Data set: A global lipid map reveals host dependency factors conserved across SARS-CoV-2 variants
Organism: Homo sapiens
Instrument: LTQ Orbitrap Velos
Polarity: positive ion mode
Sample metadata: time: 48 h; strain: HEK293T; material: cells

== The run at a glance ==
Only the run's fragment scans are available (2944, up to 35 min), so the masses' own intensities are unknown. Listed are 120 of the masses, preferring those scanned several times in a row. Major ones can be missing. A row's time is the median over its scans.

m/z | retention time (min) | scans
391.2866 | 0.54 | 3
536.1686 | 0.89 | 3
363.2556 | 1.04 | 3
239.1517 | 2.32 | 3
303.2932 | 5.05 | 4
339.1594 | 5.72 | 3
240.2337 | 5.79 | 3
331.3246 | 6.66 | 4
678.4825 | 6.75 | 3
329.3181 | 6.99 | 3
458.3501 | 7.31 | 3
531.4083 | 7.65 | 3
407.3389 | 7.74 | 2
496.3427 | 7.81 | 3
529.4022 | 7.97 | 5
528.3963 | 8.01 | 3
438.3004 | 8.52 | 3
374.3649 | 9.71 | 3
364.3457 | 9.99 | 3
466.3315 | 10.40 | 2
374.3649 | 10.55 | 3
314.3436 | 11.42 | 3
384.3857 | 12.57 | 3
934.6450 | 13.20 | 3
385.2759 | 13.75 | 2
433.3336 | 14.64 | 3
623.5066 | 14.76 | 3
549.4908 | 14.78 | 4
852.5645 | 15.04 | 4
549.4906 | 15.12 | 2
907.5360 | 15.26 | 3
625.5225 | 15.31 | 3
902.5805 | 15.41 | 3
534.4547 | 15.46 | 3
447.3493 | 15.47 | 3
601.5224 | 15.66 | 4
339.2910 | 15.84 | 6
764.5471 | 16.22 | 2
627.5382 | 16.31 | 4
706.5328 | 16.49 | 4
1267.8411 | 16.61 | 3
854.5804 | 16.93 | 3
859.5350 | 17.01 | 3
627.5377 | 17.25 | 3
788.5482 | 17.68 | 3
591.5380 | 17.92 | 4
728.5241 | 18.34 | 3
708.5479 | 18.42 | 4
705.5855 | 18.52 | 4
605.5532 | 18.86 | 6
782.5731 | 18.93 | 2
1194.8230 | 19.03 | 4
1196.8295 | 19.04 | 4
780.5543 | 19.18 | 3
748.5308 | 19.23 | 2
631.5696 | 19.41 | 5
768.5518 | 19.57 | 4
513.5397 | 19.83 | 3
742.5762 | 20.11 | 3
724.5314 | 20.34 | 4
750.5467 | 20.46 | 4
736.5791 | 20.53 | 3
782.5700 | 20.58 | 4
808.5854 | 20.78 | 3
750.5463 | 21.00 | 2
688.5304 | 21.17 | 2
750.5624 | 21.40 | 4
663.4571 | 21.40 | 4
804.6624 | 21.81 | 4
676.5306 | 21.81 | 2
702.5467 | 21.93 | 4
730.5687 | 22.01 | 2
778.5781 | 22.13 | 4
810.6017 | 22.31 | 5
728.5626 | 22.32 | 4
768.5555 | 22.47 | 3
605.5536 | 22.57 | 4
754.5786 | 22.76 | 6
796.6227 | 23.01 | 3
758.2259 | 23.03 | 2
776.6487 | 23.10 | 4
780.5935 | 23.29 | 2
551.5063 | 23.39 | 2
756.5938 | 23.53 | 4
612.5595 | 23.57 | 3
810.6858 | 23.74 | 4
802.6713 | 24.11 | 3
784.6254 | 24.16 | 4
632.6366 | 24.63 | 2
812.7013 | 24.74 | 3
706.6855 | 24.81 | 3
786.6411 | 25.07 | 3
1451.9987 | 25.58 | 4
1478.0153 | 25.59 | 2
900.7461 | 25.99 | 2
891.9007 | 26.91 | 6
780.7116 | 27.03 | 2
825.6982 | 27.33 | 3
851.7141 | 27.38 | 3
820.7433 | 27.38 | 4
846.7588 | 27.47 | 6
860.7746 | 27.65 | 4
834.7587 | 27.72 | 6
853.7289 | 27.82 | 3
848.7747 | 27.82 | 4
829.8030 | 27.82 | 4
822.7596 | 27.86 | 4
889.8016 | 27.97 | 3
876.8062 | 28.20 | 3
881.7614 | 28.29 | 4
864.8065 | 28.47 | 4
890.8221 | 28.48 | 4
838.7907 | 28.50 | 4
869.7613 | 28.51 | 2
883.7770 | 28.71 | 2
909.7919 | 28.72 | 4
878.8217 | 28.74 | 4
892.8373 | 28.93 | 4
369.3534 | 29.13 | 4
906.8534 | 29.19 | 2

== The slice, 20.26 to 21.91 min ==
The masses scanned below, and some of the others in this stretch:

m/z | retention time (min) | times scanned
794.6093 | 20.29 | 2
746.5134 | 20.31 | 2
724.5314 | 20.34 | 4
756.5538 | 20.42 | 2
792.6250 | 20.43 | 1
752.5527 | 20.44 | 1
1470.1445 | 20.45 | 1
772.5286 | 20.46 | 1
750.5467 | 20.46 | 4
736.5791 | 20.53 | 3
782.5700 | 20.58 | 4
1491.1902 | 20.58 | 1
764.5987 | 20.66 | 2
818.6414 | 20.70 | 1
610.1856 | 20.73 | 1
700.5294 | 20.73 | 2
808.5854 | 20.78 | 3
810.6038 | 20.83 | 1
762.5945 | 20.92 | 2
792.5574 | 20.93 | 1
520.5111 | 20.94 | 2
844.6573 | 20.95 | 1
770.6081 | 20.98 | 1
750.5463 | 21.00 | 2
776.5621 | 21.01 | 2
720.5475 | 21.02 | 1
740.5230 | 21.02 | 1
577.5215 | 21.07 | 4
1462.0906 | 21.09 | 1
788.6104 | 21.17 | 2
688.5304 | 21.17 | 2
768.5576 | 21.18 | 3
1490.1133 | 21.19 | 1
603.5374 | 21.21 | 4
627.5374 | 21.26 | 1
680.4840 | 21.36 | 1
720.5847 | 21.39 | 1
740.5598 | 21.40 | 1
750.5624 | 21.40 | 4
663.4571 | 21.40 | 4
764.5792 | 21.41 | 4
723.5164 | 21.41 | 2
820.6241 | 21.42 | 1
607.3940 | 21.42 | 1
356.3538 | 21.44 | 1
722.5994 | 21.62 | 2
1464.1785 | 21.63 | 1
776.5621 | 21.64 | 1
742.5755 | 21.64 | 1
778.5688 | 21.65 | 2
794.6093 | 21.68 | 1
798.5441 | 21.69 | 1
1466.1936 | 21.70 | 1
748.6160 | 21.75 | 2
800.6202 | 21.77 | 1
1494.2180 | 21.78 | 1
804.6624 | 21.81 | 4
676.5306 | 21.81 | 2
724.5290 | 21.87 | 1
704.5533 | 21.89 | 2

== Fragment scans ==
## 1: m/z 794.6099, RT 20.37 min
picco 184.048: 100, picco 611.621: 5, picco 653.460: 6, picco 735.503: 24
Ion formula probably C46H85NO7P+.

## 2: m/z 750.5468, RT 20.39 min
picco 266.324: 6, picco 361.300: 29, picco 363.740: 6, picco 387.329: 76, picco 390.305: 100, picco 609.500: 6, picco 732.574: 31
Ion formula C43H77NO7P+; adduct and structure open. This scan alone may not settle the call.

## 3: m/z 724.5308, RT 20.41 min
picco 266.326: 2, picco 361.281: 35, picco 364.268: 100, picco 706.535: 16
Ion formula C41H75NO7P+; adduct and structure open. This scan alone may not settle the call.

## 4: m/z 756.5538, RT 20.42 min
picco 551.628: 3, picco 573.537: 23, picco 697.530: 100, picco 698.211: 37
Ion formula probably C40H80NNaO8P+. This scan alone may not settle the call. Much of the strong signal is not assigned to this ion.

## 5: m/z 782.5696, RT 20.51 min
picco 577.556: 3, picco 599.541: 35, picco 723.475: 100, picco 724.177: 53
Ion formula probably C42H82NNaO8P+. This scan alone may not settle the call.

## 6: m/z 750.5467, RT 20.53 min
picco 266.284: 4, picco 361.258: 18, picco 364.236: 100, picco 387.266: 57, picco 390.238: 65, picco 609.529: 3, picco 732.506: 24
Ion formula probably C43H77NO7P+.

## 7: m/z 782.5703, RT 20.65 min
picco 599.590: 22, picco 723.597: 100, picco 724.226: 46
Ion formula probably C42H82NNaO8P+.

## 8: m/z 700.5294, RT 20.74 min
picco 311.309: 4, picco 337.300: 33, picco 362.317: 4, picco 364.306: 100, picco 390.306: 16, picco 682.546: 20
Ion formula C39H75NO7P+; adduct and structure open. This scan alone may not settle the call.

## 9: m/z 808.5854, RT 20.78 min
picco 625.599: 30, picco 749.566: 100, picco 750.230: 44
Ion formula C44H84NNaO8P+; adduct and structure open. This scan alone may not settle the call.

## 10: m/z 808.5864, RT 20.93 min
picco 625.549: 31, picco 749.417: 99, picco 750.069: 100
Ion formula probably C44H84NNaO8P+. This scan alone may not settle the call. Much of the strong signal is not assigned to this ion.

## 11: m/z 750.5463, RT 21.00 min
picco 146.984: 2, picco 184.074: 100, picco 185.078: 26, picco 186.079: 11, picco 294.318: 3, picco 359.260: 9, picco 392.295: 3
Ion formula probably C43H77NO7P+. (p = 0.82). Class: Glycerophospholipids.
Peak formulas, by exact mass: 359.260: C23H35O3+ | 184.074: C5H15NO4P+

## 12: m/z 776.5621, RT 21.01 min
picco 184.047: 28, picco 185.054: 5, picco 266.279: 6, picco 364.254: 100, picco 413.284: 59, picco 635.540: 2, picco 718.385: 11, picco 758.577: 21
Ion formula probably C45H79NO7P+.
Peak formulas, by exact mass: 413.284: C23H42O4P+

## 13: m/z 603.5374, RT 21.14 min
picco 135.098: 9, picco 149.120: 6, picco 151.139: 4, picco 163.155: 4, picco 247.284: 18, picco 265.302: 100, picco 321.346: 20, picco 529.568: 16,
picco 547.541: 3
Ion formula C39H71O4+; adduct and structure open. This scan alone may not settle the call. Much of the strong signal is not assigned to this ion.

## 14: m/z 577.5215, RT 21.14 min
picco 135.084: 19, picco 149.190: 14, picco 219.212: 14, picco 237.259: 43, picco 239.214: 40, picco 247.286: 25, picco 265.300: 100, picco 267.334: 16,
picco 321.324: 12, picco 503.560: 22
Ion formula probably C37H69O4+. Much of the strong signal is not assigned to this ion.

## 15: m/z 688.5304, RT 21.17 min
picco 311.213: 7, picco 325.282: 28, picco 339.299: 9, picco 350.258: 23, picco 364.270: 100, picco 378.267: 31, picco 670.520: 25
Ion formula probably C38H75NO7P+. This scan alone may not settle the call.

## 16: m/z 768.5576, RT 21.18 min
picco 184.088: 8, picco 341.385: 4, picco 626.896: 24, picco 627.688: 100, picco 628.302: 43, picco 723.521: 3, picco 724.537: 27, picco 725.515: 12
Ion formula probably C43H79NO8P+. Much of the strong signal is not assigned to this ion.

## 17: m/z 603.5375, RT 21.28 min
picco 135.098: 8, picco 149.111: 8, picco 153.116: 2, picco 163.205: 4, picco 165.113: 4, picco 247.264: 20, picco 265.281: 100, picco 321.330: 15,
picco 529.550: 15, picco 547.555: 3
Ion formula probably C39H71O4+. This scan alone may not settle the call. Much of the strong signal is not assigned to this ion.

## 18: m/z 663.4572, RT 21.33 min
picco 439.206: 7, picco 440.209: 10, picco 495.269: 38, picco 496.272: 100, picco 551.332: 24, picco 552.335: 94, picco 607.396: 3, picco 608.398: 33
Likely Tris(2,4-di-tert-butylphenyl)phosphate, CC(C)(C)c1ccc(OP(=O)(Oc2ccc(C(C)(C)C)cc2C(C)(C)C)Oc2ccc(C(C)(C)C)cc2C(C)(C)C)c(C(C)(C)C)c1 (C42H63O4P, [M+H]+).

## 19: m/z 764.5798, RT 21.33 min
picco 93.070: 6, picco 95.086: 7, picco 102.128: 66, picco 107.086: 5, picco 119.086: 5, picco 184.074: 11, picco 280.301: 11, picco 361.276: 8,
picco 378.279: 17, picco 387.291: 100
Small ions: 119.086 C9H11+, 107.086 C8H11+, 102.128 C6H16N+, 95.086 C7H11+, 93.070 C7H9+.

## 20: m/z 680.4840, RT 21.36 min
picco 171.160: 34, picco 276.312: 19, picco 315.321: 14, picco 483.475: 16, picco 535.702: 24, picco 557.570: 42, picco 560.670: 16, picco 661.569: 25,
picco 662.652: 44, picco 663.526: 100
Ion formula C42H67NO4P+; adduct and structure open. This ion alone may not settle the call. Much of the strong signal is not assigned to this ion.

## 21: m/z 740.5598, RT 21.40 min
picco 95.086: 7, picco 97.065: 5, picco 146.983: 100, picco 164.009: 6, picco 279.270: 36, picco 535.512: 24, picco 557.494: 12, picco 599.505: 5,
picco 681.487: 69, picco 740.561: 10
Ion C40H80NNaO7P+, likely [M+Na]+ of C40H80NO7P; structure open. (p = 0.88). Class: Glycerophospholipids.
Peak formulas, by exact mass: 740.561: C40H80NNaO7P+ (precursor) | 681.487: C37H71NaO7P+ | 557.494: C35H66NaO3+ | 535.512: C35H67O3+ | 279.270: C19H35O+ | 164.009: C2H8NNaO4P+ | 146.983: C2H5NaO4P+ | 97.065: C6H9O+ | 95.086: C7H11+

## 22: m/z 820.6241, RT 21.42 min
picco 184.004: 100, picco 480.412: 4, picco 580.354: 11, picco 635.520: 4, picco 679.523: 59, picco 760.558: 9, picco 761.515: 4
Ion formula probably C48H87NO7P+. This scan alone may not settle the call. (p = 0.72).
Peak formulas, by exact mass: 580.354: C32H53O7P+•

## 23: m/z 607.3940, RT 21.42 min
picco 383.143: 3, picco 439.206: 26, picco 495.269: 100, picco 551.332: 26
Ion C38H56O4P+, likely [M+H]+ of C38H55O4P; structure open. (p = 0.88). Class: Organic phosphoric acids and derivatives.
Ranked candidates for C38H55O4P [M+H]+: CC(C)(C)c1ccc(OP(=O)(Oc2ccc(C(C)(C)C)cc2C(C)(C)C)Oc2ccc(C(C)(C)C)cc2C(C)(C)C)cc1 (in silico) (0.16) | (2-tert-butylphenyl) bis(2,4-ditert-butylphenyl) phosphate, CC(C)(C)c1ccc(OP(=O)(Oc2ccccc2C(C)(C)C)Oc2ccc(C(C)(C)C)cc2C(C)(C)C)c(C(C)(C)C)c1 (0.04) | other (0.80)
Peak formulas, by exact mass: 551.332: C34H48O4P+ | 495.269: C30H40O4P+ | 439.206: C26H32O4P+

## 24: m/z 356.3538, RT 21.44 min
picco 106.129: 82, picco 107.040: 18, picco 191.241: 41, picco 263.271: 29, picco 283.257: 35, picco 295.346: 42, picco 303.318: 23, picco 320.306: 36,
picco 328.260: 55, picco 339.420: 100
Ion formula probably C22H46NO2+. Much of the strong signal is not assigned to this ion.

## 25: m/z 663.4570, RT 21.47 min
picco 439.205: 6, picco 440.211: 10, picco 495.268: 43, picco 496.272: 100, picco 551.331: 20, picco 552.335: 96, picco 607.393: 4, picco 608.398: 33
Likely Tris(2,4-di-tert-butylphenyl)phosphate, CC(C)(C)c1ccc(OP(=O)(Oc2ccc(C(C)(C)C)cc2C(C)(C)C)Oc2ccc(C(C)(C)C)cc2C(C)(C)C)c(C(C)(C)C)c1 (C42H63O4P, [M+H]+).

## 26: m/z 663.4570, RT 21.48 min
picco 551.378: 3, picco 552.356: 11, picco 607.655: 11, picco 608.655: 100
Ion formula C42H64O4P+; adduct and structure open. This scan alone may not settle the call. Much of the strong signal is not assigned to this ion.

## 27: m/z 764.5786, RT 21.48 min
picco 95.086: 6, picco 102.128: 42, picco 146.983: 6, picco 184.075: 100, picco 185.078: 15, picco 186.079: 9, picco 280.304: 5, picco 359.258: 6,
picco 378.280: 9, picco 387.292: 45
Small ions: 102.128 C6H16N+, 95.086 C7H11+.

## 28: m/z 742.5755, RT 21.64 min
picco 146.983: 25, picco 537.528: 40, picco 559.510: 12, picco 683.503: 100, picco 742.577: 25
Ion C40H82NNaO7P+, likely [M+Na]+ of C40H82NO7P; structure open. (p = 0.95). Class: Glycerophospholipids.
Peak formulas, by exact mass: 742.577: C40H82NNaO7P+ (precursor) | 683.503: C37H73NaO7P+ | 559.510: C35H68NaO3+ | 537.528: C35H69O3+ | 146.983: C2H5NaO4P+

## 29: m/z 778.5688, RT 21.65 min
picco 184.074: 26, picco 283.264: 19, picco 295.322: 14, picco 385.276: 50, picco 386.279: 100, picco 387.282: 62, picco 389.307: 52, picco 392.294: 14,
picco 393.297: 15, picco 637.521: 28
Ion formula probably C45H79NO7P+. The selected precursor is its M+2 isotope peak.

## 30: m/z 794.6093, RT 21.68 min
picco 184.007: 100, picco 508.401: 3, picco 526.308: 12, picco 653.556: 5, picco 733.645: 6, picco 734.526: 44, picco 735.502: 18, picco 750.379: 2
Ion formula probably C46H85NO7P+. This scan alone may not settle the call.

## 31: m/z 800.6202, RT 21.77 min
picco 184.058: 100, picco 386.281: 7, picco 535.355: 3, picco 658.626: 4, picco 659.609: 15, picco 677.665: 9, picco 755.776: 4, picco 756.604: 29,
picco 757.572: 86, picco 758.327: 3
Ion formula probably C45H87NO8P+.

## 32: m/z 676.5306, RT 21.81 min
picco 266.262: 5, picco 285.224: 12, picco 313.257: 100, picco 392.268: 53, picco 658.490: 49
Ion formula probably C37H75NO7P+. This scan alone may not settle the call.

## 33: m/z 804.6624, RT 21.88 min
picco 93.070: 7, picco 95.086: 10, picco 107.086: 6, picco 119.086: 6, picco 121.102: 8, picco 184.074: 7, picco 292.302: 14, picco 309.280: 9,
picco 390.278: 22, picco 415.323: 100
Small ions: 121.102 C9H13+, 119.086 C9H11+, 107.086 C8H11+, 95.086 C7H11+, 93.070 C7H9+.

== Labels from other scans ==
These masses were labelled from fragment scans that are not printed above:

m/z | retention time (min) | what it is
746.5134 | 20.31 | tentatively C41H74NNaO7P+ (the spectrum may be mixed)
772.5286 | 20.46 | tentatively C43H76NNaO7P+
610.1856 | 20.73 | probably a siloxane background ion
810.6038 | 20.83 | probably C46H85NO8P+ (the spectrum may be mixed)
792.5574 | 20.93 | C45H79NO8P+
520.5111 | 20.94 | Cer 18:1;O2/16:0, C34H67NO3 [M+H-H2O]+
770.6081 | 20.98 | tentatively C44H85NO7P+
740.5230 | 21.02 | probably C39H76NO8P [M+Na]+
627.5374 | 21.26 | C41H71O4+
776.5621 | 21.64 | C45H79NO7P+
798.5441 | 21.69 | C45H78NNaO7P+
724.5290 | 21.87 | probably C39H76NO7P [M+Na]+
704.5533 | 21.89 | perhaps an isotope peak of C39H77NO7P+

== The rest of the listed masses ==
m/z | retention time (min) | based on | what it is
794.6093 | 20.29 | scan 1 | tentatively C46H85NO7P+
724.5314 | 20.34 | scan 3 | probably C41H75NO7P+
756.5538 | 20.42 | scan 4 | tentatively C40H80NNaO8P+ (the spectrum may be mixed)
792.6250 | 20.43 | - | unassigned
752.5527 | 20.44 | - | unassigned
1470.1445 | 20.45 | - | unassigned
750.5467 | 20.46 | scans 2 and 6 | probably C43H77NO7P+
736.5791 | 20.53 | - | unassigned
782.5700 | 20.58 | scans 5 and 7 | tentatively C42H82NNaO8P+
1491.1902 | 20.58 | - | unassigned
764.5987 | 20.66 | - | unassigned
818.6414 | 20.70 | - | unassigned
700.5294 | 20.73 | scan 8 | probably C39H75NO7P+
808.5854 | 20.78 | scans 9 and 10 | probably C44H84NNaO8P+
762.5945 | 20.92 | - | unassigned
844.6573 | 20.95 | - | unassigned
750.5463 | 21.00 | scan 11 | tentatively C43H77NO7P+
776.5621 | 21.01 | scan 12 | tentatively C45H79NO7P+
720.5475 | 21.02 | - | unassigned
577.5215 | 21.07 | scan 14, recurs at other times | tentatively C37H69O4+ (the spectrum may be mixed) (perhaps background, or a peak's tail)
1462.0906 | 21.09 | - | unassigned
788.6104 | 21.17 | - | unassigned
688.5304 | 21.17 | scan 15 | tentatively C38H75NO7P+
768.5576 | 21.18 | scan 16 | tentatively C43H79NO8P+ (the spectrum may be mixed)
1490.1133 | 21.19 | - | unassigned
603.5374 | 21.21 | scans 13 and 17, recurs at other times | probably C39H71O4+ (the spectrum may be mixed) (perhaps background, or a peak's tail)
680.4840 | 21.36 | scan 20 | probably C42H67NO4P+ (the spectrum may be mixed)
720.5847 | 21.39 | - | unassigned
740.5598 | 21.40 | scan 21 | probably C40H80NO7P [M+Na]+
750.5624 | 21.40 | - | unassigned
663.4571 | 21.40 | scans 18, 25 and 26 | likely Tris(2,4-di-tert-butylphenyl)phosphate, C42H63O4P [M+H]+, usually a lab contaminant
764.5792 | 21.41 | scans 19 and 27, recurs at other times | unassigned (perhaps background, or a peak's tail)
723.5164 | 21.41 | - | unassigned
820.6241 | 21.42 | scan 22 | tentatively C48H87NO7P+
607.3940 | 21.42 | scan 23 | probably C38H55O4P [M+H]+
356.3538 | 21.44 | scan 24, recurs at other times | tentatively C22H46NO2+ (the spectrum may be mixed) (perhaps background, or a peak's tail)
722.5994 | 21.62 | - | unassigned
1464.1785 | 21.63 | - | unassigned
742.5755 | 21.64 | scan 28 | probably C40H82NO7P [M+Na]+
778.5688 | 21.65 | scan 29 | perhaps an isotope peak of C45H79NO7P+
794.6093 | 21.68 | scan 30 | tentatively C46H85NO7P+
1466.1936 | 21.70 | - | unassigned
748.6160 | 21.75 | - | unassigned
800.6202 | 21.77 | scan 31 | tentatively C45H87NO8P+
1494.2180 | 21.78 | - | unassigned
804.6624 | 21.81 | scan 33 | unassigned
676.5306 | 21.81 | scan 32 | tentatively C37H75NO7P+